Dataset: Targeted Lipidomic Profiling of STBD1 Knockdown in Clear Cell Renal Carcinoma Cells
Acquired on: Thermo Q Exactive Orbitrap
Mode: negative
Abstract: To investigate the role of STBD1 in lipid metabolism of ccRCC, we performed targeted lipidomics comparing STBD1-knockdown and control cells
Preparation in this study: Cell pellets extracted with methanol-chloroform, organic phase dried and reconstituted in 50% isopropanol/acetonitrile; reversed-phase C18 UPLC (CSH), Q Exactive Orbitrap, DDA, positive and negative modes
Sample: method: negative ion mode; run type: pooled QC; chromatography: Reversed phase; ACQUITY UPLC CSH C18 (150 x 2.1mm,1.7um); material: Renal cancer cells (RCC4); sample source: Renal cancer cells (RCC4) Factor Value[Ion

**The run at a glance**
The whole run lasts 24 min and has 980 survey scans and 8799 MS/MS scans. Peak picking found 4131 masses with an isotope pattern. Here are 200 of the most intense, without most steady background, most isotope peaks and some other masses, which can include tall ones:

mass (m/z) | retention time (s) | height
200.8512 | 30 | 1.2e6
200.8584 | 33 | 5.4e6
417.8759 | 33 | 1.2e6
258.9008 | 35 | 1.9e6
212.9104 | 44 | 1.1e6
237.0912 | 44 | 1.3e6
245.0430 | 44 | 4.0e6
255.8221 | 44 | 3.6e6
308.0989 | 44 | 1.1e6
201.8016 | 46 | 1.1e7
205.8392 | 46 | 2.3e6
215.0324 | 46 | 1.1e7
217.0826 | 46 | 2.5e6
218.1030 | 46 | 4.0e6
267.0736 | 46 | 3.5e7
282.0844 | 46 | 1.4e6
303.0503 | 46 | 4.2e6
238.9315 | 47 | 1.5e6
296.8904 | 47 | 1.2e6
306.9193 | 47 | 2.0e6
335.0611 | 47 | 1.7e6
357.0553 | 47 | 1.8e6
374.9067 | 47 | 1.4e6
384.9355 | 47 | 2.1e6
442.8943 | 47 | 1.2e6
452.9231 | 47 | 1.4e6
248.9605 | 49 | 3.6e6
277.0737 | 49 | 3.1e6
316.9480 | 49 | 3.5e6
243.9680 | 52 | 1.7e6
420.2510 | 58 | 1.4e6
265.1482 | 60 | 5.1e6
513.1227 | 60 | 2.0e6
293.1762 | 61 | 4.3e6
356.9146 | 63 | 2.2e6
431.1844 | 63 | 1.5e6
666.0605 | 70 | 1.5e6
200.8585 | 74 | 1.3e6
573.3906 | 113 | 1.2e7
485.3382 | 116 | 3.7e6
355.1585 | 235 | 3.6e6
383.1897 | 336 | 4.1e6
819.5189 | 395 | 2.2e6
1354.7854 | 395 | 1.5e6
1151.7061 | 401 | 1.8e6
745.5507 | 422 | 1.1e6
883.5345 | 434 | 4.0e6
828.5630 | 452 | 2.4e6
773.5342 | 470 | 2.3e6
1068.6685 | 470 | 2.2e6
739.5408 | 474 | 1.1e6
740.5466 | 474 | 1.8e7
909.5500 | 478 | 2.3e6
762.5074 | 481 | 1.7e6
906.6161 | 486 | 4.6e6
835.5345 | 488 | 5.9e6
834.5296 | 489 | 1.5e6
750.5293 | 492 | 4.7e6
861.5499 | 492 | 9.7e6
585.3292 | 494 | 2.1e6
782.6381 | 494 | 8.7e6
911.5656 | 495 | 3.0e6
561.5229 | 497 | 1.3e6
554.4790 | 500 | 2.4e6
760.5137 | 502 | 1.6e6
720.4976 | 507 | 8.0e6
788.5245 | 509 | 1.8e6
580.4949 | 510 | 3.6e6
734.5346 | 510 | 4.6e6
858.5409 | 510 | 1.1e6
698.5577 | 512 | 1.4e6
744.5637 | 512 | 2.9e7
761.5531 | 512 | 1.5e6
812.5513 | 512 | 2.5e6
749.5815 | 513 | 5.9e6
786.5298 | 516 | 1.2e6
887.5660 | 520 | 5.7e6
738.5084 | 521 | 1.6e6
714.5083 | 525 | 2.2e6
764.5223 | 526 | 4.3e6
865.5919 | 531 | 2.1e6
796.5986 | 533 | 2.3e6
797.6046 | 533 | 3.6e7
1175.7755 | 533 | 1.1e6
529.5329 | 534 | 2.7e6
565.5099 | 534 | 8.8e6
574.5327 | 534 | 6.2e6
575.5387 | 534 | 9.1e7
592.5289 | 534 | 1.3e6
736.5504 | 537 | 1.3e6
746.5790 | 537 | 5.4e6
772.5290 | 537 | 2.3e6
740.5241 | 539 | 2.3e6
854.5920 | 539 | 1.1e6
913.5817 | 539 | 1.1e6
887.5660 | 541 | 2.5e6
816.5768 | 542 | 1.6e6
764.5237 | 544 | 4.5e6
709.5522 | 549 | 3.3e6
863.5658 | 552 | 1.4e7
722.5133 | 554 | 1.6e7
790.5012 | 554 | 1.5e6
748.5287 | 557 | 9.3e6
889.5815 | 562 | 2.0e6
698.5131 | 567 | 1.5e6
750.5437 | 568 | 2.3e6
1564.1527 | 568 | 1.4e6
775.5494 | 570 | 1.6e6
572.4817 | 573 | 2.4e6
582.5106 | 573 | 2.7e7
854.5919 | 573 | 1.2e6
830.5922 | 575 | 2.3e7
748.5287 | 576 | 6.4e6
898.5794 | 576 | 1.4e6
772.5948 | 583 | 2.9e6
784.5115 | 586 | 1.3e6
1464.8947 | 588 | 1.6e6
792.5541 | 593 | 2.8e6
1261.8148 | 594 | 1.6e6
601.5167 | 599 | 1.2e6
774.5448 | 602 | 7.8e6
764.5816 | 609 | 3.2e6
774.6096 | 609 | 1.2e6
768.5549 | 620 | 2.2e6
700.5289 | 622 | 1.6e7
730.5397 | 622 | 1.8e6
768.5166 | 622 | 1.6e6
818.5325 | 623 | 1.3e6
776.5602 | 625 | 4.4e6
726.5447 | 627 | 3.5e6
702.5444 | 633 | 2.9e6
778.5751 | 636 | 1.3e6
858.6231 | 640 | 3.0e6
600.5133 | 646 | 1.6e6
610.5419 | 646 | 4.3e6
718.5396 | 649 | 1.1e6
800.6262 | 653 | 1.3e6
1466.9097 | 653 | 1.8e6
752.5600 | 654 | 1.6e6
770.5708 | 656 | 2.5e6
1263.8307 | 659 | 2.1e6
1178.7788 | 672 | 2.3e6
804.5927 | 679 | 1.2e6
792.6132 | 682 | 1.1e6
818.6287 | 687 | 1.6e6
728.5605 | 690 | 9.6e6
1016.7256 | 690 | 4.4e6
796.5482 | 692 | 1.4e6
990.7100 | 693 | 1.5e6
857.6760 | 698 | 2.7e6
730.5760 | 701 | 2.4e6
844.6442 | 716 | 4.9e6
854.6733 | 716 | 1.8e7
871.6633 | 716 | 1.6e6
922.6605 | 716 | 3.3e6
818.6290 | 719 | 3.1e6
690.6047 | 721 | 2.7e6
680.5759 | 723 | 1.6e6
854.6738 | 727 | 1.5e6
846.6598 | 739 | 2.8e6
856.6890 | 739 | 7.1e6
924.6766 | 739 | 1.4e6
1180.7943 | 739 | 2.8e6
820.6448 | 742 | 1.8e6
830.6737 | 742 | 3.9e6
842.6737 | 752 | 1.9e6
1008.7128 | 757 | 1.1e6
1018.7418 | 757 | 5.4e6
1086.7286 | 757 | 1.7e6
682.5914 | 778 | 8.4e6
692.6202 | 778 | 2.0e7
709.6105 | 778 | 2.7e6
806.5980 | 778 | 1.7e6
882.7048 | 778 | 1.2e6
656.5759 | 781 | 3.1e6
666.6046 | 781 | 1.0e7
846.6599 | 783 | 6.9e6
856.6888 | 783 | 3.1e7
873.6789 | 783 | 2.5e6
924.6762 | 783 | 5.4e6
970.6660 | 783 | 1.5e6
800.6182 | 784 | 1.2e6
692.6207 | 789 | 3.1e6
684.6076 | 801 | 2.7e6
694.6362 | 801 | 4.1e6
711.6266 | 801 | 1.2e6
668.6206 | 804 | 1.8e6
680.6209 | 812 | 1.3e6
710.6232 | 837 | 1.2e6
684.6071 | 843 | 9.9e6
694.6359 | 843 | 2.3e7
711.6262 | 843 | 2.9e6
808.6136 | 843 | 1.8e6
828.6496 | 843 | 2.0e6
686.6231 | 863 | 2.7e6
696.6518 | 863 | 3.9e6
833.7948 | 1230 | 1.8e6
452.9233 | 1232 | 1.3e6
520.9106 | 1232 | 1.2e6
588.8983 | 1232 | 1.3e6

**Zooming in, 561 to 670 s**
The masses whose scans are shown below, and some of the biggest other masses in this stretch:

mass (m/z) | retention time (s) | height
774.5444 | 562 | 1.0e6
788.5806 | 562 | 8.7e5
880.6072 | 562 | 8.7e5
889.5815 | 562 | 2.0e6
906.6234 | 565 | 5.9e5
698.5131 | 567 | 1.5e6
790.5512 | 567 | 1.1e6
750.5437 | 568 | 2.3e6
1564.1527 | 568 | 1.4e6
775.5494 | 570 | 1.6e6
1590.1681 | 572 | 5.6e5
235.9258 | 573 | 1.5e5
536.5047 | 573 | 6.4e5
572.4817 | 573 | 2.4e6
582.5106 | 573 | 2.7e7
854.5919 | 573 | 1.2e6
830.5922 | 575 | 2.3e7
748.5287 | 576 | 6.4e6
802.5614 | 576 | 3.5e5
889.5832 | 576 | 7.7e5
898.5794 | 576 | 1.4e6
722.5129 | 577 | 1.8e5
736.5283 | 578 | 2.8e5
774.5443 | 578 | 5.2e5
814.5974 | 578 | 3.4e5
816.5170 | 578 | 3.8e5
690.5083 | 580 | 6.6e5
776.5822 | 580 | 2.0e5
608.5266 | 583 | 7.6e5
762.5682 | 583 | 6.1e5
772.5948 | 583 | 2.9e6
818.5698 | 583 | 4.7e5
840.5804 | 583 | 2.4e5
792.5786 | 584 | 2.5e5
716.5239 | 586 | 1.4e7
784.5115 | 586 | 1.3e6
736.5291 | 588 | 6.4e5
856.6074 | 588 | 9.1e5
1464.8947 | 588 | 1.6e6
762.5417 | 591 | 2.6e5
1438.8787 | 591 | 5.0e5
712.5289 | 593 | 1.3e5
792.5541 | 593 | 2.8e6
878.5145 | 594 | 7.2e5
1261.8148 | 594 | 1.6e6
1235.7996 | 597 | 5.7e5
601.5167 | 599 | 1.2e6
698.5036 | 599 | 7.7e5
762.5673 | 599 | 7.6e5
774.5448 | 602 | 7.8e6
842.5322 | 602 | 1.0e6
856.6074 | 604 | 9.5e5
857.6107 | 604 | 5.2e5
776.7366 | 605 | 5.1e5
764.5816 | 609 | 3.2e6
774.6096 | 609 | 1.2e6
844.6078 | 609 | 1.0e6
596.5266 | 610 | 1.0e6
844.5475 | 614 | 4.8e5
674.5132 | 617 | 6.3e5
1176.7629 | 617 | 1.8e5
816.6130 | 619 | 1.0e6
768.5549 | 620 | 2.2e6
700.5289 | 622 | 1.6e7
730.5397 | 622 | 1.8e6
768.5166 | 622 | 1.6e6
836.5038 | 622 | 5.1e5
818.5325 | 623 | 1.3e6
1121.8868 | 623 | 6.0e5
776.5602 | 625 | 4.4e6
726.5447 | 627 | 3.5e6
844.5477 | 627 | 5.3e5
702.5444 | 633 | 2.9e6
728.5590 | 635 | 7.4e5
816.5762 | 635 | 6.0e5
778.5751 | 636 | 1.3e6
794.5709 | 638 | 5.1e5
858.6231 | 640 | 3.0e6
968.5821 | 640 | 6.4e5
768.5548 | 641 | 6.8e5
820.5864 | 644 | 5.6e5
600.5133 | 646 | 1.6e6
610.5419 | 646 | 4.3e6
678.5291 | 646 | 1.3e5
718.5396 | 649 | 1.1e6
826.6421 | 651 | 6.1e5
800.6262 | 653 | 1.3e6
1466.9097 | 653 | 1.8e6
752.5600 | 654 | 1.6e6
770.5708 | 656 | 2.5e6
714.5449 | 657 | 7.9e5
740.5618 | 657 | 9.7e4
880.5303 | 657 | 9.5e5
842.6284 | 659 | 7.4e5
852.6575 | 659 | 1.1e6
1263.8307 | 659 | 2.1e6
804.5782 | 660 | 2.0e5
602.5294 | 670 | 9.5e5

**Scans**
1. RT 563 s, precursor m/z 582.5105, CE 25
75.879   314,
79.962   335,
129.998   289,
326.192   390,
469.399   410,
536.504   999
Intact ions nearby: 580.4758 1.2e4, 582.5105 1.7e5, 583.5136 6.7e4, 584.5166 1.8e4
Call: Ion formula C35H68NO5-; adduct and structure open. Much of the strong signal is not assigned to this ion.

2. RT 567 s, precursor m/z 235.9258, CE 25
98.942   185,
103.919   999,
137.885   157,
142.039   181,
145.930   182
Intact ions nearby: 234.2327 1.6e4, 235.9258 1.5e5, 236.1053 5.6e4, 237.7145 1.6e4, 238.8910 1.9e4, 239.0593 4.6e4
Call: Likely inorganic or metal-containing ion. Confidence 0.65.

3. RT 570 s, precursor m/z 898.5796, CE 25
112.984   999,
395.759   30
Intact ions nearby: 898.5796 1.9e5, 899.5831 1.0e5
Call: Ion formula C46H86NNaO12P-; adduct and structure open. This ion alone may not settle the call.

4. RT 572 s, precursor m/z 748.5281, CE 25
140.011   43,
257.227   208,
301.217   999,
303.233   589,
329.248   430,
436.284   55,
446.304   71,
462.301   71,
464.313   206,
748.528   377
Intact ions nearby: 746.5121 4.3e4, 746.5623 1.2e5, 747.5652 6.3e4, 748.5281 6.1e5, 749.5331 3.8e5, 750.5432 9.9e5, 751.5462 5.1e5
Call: Ion formula C43H75NO7P-; adduct and structure open. Confidence 1.00. Likely class: Glycerophospholipids.
Fragment ions: 748.528 = C43H75NO7P- precursor | 464.313 = C23H47NO6P- | 446.304 = C23H45NO5P- | 436.284 = C21H43NO6P- | 329.248 = C22H33O2- | 303.233 = C20H31O2- | 301.217 = C20H29O2- | 257.227 = C19H29-

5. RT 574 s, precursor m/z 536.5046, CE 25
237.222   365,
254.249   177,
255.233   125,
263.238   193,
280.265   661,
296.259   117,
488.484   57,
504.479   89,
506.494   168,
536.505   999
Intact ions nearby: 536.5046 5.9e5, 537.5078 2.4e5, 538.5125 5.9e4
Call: Appears at about the same time as scan 1, and together they fit one molecule, C34H67NO3, as [M+HCOO]- there and [M-H]- here. C34H67NO3, seen as [M-H]-: Cer 34:1;O2. Class: ceramide.
Fragment ions: 536.505 = C34H66NO3- precursor | 506.494 = C33H64NO2- | 504.479 = C33H62NO2- | 488.484 = C33H62NO- | 296.259 = C18H34NO2- | 280.265 = C18H34NO- | 263.238 = C18H31O- | 255.233 = C16H31O2- | 254.249 = C16H32NO- | 237.222 = C16H29O-

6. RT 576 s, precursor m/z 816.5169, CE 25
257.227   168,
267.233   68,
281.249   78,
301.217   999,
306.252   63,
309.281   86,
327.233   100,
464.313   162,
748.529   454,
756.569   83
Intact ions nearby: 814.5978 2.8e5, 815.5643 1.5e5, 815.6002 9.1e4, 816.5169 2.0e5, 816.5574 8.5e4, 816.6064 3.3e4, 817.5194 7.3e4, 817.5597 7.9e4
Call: Likely the lipid PE O-38:6 (C43H76NO7P, [M-H+HCOONa]-). This ion alone may not settle the call. Confidence 0.89.
Fragment ions: 748.529 = C43H75NO7P- | 464.313 = C21H48NNaO6P- | 327.233 = C22H31O2- | 309.281 = C20H37O2- | 301.217 = C20H29O2- | 281.249 = C18H33O2- | 267.233 = C17H31O2- | 257.227 = C19H29-

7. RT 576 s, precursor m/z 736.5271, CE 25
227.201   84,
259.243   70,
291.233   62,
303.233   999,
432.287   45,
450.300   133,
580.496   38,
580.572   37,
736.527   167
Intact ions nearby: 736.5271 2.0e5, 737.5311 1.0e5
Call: Ion formula probably C42H75NO7P-.
Fragment ions: 736.527 = C42H75NO7P- precursor | 450.300 = C22H45NO6P- | 432.287 = C22H43NO5P- | 303.233 = C20H31O2- | 291.233 = C19H31O2- | 259.243 = C19H31- | 227.201 = C14H27O2-

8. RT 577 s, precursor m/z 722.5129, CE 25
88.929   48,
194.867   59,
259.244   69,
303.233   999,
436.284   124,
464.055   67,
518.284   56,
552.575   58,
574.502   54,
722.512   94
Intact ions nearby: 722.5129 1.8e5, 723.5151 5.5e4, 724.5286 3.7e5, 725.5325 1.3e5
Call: Likely formula C41H74NO7P ([M-H]-, ion C41H73NO7P-). Confidence 0.97. Likely class: Glycerophospholipids.
Fragment ions: 722.512 = C41H73NO7P- precursor | 436.284 = C21H43NO6P- | 303.233 = C20H31O2- | 259.244 = C19H31-

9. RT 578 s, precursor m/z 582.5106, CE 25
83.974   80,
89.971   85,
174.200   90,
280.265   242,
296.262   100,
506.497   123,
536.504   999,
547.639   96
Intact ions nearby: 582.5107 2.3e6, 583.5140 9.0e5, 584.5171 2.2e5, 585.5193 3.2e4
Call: Elutes with scan 5, and the two masses fit one molecule, C34H67NO3, as [M-H]- there and [M+HCOO]- here. The ion is then C35H68NO5-.
Fragment ions: 536.504 = C34H66NO3- | 280.265 = C18H34NO-

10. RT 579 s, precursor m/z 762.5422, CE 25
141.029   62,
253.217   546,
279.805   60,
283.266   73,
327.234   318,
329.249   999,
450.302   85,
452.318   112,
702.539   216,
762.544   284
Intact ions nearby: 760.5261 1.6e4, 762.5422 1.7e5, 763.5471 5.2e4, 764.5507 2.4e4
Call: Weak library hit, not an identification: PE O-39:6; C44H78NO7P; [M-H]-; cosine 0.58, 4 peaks. Formula: undetermined.

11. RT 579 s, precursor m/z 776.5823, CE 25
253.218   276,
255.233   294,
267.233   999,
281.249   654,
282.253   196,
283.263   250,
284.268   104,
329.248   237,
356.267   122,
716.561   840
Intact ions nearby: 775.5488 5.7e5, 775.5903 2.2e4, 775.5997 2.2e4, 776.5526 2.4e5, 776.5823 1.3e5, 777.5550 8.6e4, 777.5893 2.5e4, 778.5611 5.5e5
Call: A weak lead: PC O-33:1, C41H82NO7P, [M+HCOO]-. Confidence 0.64. The spectrum may be mixed.
Fragment ions: 716.561 = C40H79NO7P- | 329.248 = C22H33O2- | 283.263 = C18H35O2- | 281.249 = C18H33O2- | 267.233 = C17H31O2- | 255.233 = C16H31O2- | 253.218 = C16H29O2-

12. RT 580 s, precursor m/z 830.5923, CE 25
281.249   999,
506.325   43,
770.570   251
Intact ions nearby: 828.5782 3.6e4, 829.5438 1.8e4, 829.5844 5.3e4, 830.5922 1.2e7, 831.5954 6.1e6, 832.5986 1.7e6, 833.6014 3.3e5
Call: phosphatidylcholine; PC 18:1_18:1; C44H84NO8P; [M+HCOO]-.
Fragment ions: 770.570 = C43H81NO8P- | 506.325 = C25H49NO7P- | 281.249 = C18H33O2-

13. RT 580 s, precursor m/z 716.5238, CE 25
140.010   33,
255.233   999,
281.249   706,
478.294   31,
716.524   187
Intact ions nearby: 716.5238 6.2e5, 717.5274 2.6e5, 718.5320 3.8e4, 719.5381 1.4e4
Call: PE 16:0_18:1, C39H76NO8P, [M-H]-; phosphatidylethanolamine by its class-specific fragments.
Fragment ions: 716.524 = C39H75NO8P- precursor | 281.249 = C18H33O2- | 255.233 = C16H31O2-

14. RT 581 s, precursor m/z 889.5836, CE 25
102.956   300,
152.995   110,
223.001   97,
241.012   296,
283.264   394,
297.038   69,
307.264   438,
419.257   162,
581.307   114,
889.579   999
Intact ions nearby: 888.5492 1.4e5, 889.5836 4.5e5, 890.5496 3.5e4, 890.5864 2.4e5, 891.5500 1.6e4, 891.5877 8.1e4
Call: PI 18:0_20:2, C47H87O13P, [M-H]-; phosphatidylinositol by its class-specific fragments.
Fragment ions: 889.579 = C47H86O13P- precursor | 419.257 = C21H40O6P- | 307.264 = C20H35O2- | 297.038 = C9H14O9P- | 283.264 = C18H35O2- | 241.012 = C6H10O8P- | 223.001 = C6H8O7P- | 152.995 = C3H6O5P-

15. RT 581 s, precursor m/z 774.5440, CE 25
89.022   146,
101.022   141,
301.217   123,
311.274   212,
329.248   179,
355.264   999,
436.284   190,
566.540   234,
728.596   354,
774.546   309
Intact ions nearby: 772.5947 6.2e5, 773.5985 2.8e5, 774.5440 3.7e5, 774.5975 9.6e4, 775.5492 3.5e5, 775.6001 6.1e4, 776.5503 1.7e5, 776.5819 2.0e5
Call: Likely formula C45H78NO7P ([M-H]-, ion C45H77NO7P-). Confidence 0.84.
Fragment ions: 774.546 = C45H77NO7P- precursor | 436.284 = C21H43NO6P- | 355.264 = C24H35O2- | 329.248 = C22H33O2- | 311.274 = C23H35- | 301.217 = C20H29O2-

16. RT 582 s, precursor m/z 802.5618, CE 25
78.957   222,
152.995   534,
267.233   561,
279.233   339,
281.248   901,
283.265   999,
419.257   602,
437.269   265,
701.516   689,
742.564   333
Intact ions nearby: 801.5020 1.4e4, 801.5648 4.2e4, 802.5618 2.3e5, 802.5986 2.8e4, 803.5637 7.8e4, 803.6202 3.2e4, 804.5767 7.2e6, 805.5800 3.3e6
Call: Likely formula C43H82NO10P ([M-H]-, ion C43H81NO10P-). Confidence 0.94.
Fragment ions: 701.516 = C42H72NO5P-• | 437.269 = C28H37O4- | 419.257 = C21H40O6P- | 283.265 = C18H35O2- | 281.248 = C18H33O2- | 279.233 = C18H31O2- | 267.233 = C17H31O2- | 152.995 = C3H6O5P-

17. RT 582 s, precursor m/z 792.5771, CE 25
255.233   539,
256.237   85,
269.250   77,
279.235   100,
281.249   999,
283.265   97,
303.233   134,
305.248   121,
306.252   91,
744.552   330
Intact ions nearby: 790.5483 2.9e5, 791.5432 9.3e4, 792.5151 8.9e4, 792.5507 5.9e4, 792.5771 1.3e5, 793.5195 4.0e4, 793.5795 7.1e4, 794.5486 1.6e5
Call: Lipid PC 33:0 (C41H82NO8P, [M+HCOO]-); chains and positions are not fixed. Confidence 0.95.
Fragment ions: 305.248 = C20H33O2- | 303.233 = C20H31O2- | 283.265 = C18H35O2- | 281.249 = C18H33O2- | 255.233 = C16H31O2-

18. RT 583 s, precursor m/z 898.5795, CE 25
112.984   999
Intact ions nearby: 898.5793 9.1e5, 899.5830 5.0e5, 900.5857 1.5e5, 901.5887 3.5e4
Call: Appears at about the same time as scan 12, and together they fit one molecule, C44H84NO8P, as [M+HCOO]- there and [M+HCOO+HCOONa]- here. So this ion is probably C46H86NNaO12P-.

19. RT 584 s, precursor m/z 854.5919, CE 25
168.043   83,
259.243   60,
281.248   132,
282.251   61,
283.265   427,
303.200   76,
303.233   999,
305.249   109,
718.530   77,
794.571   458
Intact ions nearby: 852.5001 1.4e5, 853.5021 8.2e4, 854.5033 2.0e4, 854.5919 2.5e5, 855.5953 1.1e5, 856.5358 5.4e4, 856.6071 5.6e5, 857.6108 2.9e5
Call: Fragments are those of a phosphatidylcholine. Mass fits PC 18:0_20:4, C46H84NO8P, as [M+HCOO]-. Chain lengths come from the fragments; sn-positions and double-bond positions are open.
Fragment ions: 794.571 = C45H81NO8P- | 305.249 = C20H33O2- | 303.233 = C20H31O2- | 283.265 = C18H35O2- | 281.248 = C18H33O2- | 259.243 = C19H31- | 168.043 = C4H11NO4P-

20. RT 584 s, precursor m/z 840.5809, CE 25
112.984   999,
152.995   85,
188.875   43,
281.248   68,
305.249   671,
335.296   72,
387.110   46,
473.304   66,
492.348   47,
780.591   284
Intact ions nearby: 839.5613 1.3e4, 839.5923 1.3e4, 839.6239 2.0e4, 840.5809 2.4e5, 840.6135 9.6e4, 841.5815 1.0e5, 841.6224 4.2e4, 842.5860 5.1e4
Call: Ion formula probably C44H83NNaO12-. This ion alone may not settle the call.

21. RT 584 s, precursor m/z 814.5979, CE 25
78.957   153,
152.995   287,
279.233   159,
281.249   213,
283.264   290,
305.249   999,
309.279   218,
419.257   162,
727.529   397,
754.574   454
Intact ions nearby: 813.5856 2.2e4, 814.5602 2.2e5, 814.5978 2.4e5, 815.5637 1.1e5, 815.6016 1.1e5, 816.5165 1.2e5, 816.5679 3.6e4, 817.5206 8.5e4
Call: A weak lead: PC O-36:3, C44H84NO7P, [M+HCOO]-. Confidence 0.54.
Fragment ions: 754.574 = C43H81NO7P- | 727.529 = C41H76O8P- | 419.257 = C21H40O6P- | 309.279 = C20H37O2- | 305.249 = C20H33O2- | 283.264 = C18H35O2- | 281.249 = C18H33O2- | 279.233 = C18H31O2- | 152.995 = C3H6O5P-

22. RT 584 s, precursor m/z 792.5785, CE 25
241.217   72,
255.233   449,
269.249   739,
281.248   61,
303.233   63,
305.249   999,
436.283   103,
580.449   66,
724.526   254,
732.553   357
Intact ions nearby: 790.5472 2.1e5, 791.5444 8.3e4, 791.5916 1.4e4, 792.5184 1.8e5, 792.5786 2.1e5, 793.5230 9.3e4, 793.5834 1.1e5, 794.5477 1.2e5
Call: [M+HCOO]- of PC 16:0_17:0, C41H82NO8P (rule-based lipid annotation).
Fragment ions: 732.553 = C40H79NO8P- | 436.283 = C21H43NO6P- | 305.249 = C20H33O2- | 303.233 = C20H31O2- | 281.248 = C18H33O2- | 269.249 = C17H33O2- | 255.233 = C16H31O2- | 241.217 = C15H29O2-

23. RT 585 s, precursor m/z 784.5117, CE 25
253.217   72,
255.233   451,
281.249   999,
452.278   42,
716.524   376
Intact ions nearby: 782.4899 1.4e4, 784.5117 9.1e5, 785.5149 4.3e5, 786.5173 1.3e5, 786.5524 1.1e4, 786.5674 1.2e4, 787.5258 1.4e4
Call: Appears at about the same time as scan 13, and together they fit one molecule, C39H76NO8P, as [M-H]- there and [M-H+HCOONa]- here. Likely the lipid PE 34:1 (C39H76NO8P, [M-H+HCOONa]-). This ion alone may not settle the call. Confidence 0.89.
Fragment ions: 716.524 = C39H75NO8P- | 452.278 = C21H43NO7P- | 281.249 = C18H33O2- | 255.233 = C16H31O2- | 253.217 = C16H29O2-

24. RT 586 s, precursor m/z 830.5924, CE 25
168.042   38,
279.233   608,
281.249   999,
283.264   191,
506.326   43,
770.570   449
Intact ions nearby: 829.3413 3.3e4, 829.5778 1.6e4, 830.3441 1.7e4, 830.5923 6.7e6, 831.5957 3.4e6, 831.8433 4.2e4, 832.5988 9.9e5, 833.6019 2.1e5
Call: Fragments are those of a phosphatidylcholine. Mass fits PC 18:1_18:1, C44H84NO8P, as [M+HCOO]-. Chain lengths come from the fragments; sn-positions and double-bond positions are open.
Fragment ions: 770.570 = C43H81NO8P- | 506.326 = C25H49NO7P- | 283.264 = C18H35O2- | 281.249 = C18H33O2- | 279.233 = C18H31O2-

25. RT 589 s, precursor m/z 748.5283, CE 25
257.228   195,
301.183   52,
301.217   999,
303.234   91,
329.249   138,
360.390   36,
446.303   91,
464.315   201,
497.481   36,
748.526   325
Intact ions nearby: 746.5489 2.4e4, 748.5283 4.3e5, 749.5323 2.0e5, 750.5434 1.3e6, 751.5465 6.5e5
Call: This mass peaks at the same time as that of scan 6, and the two masses fit one molecule, C43H76NO7P, as [M-H+HCOONa]- there and [M-H]- here. That would make the ion C43H75NO7P-.
Fragment ions: 748.526 = C43H75NO7P- precursor | 464.315 = C23H47NO6P- | 446.303 = C23H45NO5P- | 329.249 = C22H33O2- | 301.217 = C20H29O2- | 257.228 = C19H29-

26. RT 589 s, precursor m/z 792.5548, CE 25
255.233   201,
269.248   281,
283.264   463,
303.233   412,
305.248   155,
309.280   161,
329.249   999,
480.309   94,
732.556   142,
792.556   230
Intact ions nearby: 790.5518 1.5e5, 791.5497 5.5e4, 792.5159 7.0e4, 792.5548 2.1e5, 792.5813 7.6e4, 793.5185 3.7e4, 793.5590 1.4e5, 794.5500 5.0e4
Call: [M-H]- of PE 40:5, C45H80NO8P (rule-based lipid annotation).
Fragment ions: 792.556 = C45H79NO8P- precursor | 480.309 = C23H47NO7P- | 329.249 = C22H33O2- | 309.280 = C20H37O2- | 305.248 = C20H33O2- | 303.233 = C20H31O2- | 283.264 = C18H35O2- | 269.248 = C17H33O2- | 255.233 = C16H31O2-

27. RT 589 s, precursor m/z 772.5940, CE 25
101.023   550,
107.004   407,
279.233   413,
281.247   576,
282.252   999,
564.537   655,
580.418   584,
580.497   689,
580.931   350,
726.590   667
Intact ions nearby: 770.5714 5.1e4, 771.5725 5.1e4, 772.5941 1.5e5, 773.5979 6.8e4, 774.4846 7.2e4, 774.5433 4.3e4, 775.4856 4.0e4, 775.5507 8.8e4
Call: Ion formula probably C43H82NO10-.

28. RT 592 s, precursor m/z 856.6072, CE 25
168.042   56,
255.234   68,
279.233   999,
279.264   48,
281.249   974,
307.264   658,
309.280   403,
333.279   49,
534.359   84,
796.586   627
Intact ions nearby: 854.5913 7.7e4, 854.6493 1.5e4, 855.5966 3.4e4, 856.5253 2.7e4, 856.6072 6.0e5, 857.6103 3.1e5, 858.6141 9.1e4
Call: PC 38:3, C46H86NO8P, [M+HCOO]-; phosphatidylcholine by its class-specific fragments.
Fragment ions: 796.586 = C45H83NO8P- | 333.279 = C22H37O2- | 309.280 = C20H37O2- | 307.264 = C20H35O2- | 281.249 = C18H33O2- | 279.233 = C18H31O2- | 255.234 = C16H31O2- | 168.042 = C4H11NO4P-

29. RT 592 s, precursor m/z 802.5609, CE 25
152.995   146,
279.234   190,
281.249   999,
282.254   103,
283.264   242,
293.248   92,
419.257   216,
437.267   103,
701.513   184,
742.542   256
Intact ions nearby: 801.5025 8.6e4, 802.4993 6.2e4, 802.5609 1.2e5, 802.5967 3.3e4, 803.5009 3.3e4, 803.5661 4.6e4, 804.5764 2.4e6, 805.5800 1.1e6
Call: Ion formula C43H81NO10P-; adduct and structure open. Confidence 0.99. Likely class: Glycerophospholipids.
Fragment ions: 701.513 = C39H74O8P- | 437.267 = C21H42O7P- | 419.257 = C21H40O6P- | 293.248 = C19H33O2- | 283.264 = C18H35O2- | 281.249 = C18H33O2- | 279.234 = C18H31O2- | 152.995 = C3H6O5P-

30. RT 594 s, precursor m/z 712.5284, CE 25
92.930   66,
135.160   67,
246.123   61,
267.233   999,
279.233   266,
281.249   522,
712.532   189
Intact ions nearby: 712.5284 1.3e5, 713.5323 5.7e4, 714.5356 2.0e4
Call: Ion formula probably C40H75NO7P-.
Fragment ions: 712.532 = C40H75NO7P- precursor | 281.249 = C18H33O2- | 279.233 = C18H31O2- | 267.233 = C17H31O2-

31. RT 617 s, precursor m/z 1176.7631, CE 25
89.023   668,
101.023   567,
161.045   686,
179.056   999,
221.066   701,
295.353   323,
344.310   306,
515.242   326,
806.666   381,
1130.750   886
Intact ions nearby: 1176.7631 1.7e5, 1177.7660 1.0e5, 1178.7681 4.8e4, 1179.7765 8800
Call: Likely formula C60H109NO18 ([M+HCOO]-, ion C61H110NO20-).

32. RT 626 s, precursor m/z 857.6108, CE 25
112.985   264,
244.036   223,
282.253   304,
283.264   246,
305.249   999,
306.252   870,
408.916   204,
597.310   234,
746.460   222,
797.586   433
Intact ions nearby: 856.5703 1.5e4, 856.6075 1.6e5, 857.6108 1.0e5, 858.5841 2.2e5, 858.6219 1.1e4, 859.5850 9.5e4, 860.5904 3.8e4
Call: Ion formula C47H87NO10P-; adduct and structure open. The selected precursor is its M+1 isotope peak.

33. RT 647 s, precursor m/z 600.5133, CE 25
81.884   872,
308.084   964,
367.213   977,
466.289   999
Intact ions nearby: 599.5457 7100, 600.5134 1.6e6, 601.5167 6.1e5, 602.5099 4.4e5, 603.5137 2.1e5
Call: Ion formula probably C36H71ClNO3-. This ion alone may not settle the call. Much of the strong signal is not assigned to this ion.

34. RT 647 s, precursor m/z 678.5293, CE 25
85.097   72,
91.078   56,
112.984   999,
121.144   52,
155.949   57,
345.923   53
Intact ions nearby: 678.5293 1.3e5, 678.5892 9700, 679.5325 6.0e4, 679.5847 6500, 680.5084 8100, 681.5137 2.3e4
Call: Elutes with scan 33, and together they fit one molecule, C36H71NO3, as [M+Cl]- there and [M+CF3COO]- here. Going by this scan only: Likely inorganic or metal-containing ion. Confidence 0.65.

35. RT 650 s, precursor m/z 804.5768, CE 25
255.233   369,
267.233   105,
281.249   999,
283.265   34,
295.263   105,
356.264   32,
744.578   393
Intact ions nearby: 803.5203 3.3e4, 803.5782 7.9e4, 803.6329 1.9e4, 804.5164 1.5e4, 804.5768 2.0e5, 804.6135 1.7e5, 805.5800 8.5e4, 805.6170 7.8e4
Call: Lipid PC 34:1 (C42H82NO8P, [M+HCOO]-); chains and positions are not fixed. Confidence 0.97.
Fragment ions: 295.263 = C19H35O2- | 281.249 = C18H33O2- | 267.233 = C17H31O2- | 255.233 = C16H31O2-

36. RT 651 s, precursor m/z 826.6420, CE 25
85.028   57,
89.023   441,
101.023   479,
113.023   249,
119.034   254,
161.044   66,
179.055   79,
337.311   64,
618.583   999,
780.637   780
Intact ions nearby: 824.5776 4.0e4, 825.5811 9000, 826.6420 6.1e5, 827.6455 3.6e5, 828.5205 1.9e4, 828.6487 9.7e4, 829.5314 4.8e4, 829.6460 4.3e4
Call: Ion formula C47H88NO10-; adduct and structure open. Confidence 0.97.
Fragment ions: 780.637 = C46H86NO8- | 618.583 = C40H76NO3- | 337.311 = C22H41O2- | 179.055 = C6H11O6- | 161.044 = C6H9O5-

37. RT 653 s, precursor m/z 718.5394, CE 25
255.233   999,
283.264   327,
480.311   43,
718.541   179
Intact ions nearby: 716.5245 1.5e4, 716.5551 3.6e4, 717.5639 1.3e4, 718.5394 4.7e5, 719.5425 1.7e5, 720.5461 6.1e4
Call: Level 3: PE 16:0_18:0 | C39H78NO8P | [M-H]-.
Fragment ions: 718.541 = C39H77NO8P- precursor | 283.264 = C18H35O2- | 255.233 = C16H31O2-

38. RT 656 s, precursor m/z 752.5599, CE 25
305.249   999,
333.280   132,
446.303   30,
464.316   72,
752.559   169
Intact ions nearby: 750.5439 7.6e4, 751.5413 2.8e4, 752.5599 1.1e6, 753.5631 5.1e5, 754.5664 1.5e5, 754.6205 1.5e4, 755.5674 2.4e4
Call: Likely formula C43H80NO7P ([M-H]-, ion C43H79NO7P-). Confidence 1.00. Likely class: Glycerophospholipids.
Fragment ions: 752.559 = C43H79NO7P- precursor | 464.316 = C23H47NO6P- | 333.280 = C22H37O2- | 305.249 = C20H33O2-

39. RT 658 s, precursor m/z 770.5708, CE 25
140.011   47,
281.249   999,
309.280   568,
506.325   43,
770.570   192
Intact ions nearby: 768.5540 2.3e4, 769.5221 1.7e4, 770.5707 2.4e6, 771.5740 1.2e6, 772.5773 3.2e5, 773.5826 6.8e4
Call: phosphatidylethanolamine; PE 18:1_20:1; C43H82NO8P; [M-H]-.
Fragment ions: 770.570 = C43H81NO8P- precursor | 506.325 = C25H49NO7P- | 309.280 = C20H37O2- | 281.249 = C18H33O2- | 140.011 = C2H7NO4P-

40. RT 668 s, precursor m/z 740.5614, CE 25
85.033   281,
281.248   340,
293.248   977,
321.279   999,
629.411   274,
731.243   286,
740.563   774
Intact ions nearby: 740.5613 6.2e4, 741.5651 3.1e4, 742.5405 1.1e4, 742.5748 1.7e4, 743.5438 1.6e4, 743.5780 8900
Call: Ion formula C42H79NO7P-; adduct and structure open. A better scan would help confirm this.

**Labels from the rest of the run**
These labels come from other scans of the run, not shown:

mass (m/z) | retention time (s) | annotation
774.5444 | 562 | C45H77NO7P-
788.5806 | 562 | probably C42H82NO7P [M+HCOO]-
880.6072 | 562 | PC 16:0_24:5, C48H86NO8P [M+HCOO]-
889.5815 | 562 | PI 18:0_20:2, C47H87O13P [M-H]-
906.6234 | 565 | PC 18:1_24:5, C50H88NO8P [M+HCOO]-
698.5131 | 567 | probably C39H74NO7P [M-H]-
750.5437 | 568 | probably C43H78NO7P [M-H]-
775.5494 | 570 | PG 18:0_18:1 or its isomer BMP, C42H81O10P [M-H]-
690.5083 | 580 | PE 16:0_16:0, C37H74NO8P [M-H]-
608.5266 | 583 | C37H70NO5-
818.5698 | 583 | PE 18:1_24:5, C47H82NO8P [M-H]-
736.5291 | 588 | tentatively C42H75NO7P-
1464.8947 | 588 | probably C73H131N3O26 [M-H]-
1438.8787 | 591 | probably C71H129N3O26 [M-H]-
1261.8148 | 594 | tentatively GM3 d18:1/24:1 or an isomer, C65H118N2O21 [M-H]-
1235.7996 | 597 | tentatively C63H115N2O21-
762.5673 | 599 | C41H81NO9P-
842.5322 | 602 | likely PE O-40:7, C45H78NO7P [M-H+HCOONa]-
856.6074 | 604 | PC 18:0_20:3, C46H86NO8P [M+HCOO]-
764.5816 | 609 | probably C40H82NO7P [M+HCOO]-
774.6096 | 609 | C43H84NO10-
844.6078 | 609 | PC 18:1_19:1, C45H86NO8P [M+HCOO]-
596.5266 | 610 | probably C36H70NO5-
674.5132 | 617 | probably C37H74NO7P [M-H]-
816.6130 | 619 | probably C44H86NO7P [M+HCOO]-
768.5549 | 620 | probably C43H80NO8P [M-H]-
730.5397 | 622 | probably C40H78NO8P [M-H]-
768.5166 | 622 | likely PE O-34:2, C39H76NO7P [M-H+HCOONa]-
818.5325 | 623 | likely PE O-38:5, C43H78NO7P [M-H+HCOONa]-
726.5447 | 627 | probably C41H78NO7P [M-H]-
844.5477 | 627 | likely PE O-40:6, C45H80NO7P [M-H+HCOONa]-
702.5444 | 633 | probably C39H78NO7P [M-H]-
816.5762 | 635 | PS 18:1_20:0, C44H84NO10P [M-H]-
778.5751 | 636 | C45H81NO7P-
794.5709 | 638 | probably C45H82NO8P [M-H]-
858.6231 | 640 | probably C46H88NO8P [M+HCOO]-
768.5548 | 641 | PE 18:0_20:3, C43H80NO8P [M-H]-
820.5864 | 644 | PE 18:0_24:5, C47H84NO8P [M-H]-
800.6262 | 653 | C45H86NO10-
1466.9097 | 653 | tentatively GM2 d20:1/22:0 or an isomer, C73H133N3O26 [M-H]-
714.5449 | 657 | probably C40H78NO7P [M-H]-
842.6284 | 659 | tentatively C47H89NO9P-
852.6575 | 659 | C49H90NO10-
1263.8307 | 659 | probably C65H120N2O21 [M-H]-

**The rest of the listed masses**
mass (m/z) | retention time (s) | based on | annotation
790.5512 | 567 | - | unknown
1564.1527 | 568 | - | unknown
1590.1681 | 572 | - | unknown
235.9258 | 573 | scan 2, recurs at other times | probably an inorganic or metal-containing ion (perhaps background, or a peak's tail)
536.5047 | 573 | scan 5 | putatively Cer 34:1;O2, C34H67NO3 [M-H]-
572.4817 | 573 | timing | probably [M+Cl]- of the molecule that gives 536.5047 (putatively Cer 34:1;O2)
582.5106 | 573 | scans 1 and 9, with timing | probably [M+HCOO]- of the molecule that gives 536.5047 (putatively Cer 34:1;O2)
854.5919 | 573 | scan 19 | PC 18:0_20:4, C46H84NO8P [M+HCOO]-
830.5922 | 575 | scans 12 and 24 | PC 18:1_18:1, C44H84NO8P [M+HCOO]-
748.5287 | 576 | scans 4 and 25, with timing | probably [M-H]- of the molecule that gives 816.5170 (likely PE O-38:6)
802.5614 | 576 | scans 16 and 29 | probably C43H82NO10P [M-H]-
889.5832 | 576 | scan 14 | PI 18:0_20:2, C47H87O13P [M-H]-
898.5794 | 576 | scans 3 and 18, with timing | probably [M+HCOO+HCOONa]- of the molecule that gives 830.5922 (PC 18:1_18:1)
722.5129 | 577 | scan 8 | probably C41H74NO7P [M-H]-
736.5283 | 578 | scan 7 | tentatively C42H75NO7P-
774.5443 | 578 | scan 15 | probably C45H78NO7P [M-H]-
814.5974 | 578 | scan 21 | tentatively PC O-36:3, C44H84NO7P [M+HCOO]-
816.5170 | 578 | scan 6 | likely PE O-38:6, C43H76NO7P [M-H+HCOONa]-
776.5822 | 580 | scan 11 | tentatively PC O-33:1, C41H82NO7P [M+HCOO]- (the spectrum may be mixed)
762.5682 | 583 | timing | probably [M+Cl]- of the molecule that gives 772.5948 (tentatively C42H81NO8)
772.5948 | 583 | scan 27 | tentatively C43H82NO10-, which with 762.5682 and 840.5804 fits [M+HCOO]- of C42H81NO8
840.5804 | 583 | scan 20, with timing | probably [M+HCOO+HCOONa]- of the molecule that gives 772.5948 (tentatively C42H81NO8)
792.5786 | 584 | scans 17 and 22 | PC 33:0, C41H82NO8P [M+HCOO]-
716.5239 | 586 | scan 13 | PE 16:0_18:1, C39H76NO8P [M-H]-
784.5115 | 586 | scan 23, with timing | probably [M-H+HCOONa]- of the molecule that gives 716.5239 (PE 16:0_18:1)
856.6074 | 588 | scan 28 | PC 38:3, C46H86NO8P [M+HCOO]-
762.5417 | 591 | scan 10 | unknown
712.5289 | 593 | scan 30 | tentatively C40H75NO7P-
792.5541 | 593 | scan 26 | PE 40:5, C45H80NO8P [M-H]-
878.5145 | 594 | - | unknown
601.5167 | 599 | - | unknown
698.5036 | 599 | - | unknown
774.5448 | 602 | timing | probably [M-H]- of the molecule that gives 842.5322 (likely PE O-40:7)
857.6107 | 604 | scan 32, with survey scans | probably an isotope peak of 856.6074
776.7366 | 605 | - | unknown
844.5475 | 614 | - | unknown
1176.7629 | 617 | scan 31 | probably C60H109NO18 [M+HCOO]-
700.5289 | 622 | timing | probably [M-H]- of the molecule that gives 768.5166 (likely PE O-34:2)
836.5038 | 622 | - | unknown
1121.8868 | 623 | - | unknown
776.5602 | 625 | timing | probably [M-H]- of the molecule that gives 844.5477 (likely PE O-40:6)
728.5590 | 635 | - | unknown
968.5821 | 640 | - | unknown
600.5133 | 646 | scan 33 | tentatively C36H71ClNO3- (the spectrum may be mixed), which with 610.5419 and 678.5291 fits [M+Cl]- of C36H71NO3
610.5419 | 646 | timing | probably [M+HCOO]- of the molecule that gives 600.5133 (tentatively C36H71NO3)
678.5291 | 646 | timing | probably [M+CF3COO]- of the molecule that gives 600.5133 (tentatively C36H71NO3)
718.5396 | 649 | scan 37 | PE 16:0_18:0, C39H78NO8P [M-H]-
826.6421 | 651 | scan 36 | C47H88NO10-
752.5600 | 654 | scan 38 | probably C43H80NO7P [M-H]-
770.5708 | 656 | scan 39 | PE 18:1_20:1, C43H82NO8P [M-H]-
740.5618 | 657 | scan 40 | probably C42H79NO7P-
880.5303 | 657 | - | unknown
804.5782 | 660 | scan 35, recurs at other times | PC 34:1, C42H82NO8P [M+HCOO]- (perhaps background, or a peak's tail)
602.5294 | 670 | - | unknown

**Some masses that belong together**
- At 573 s, 3 masses probably come from one molecule, putatively Cer 34:1;O2 (C34H67NO3): 536.5047 [M-H]-, 582.5106 [M+HCOO]- and 572.4817 [M+Cl]-.
- At 575 s, 2 masses probably come from one molecule, PC 18:1_18:1 (C44H84NO8P): 830.5922 [M+HCOO]- and 898.5794 [M+HCOO+HCOONa]-.
- At 578 s, 2 masses probably come from one molecule, likely PE O-38:6 (C43H76NO7P): 816.5170 [M-H+HCOONa]- and 748.5287 [M-H]-.
- At 583 s, 3 masses probably come from one molecule, C42H81NO8: 772.5948 [M+HCOO]-, 762.5682 [M+Cl]- and 840.5804 [M+HCOO+HCOONa]-.
- At 586 s, 2 masses probably come from one molecule, PE 16:0_18:1 (C39H76NO8P): 716.5239 [M-H]- and 784.5115 [M-H+HCOONa]-.
- At 602 s, 2 masses probably come from one molecule, likely PE O-40:7 (C45H78NO7P): 842.5322 [M-H+HCOONa]- and 774.5448 [M-H]-.
- At 622 s, 2 masses probably come from one molecule, likely PE O-34:2 (C39H76NO7P): 768.5166 [M-H+HCOONa]- and 700.5289 [M-H]-.
- At 627 s, 2 masses probably come from one molecule, likely PE O-40:6 (C45H80NO7P): 844.5477 [M-H+HCOONa]- and 776.5602 [M-H]-.
- At 646 s, 3 masses probably come from one molecule, C36H71NO3: 600.5133 [M+Cl]-, 610.5419 [M+HCOO]- and 678.5291 [M+CF3COO]-.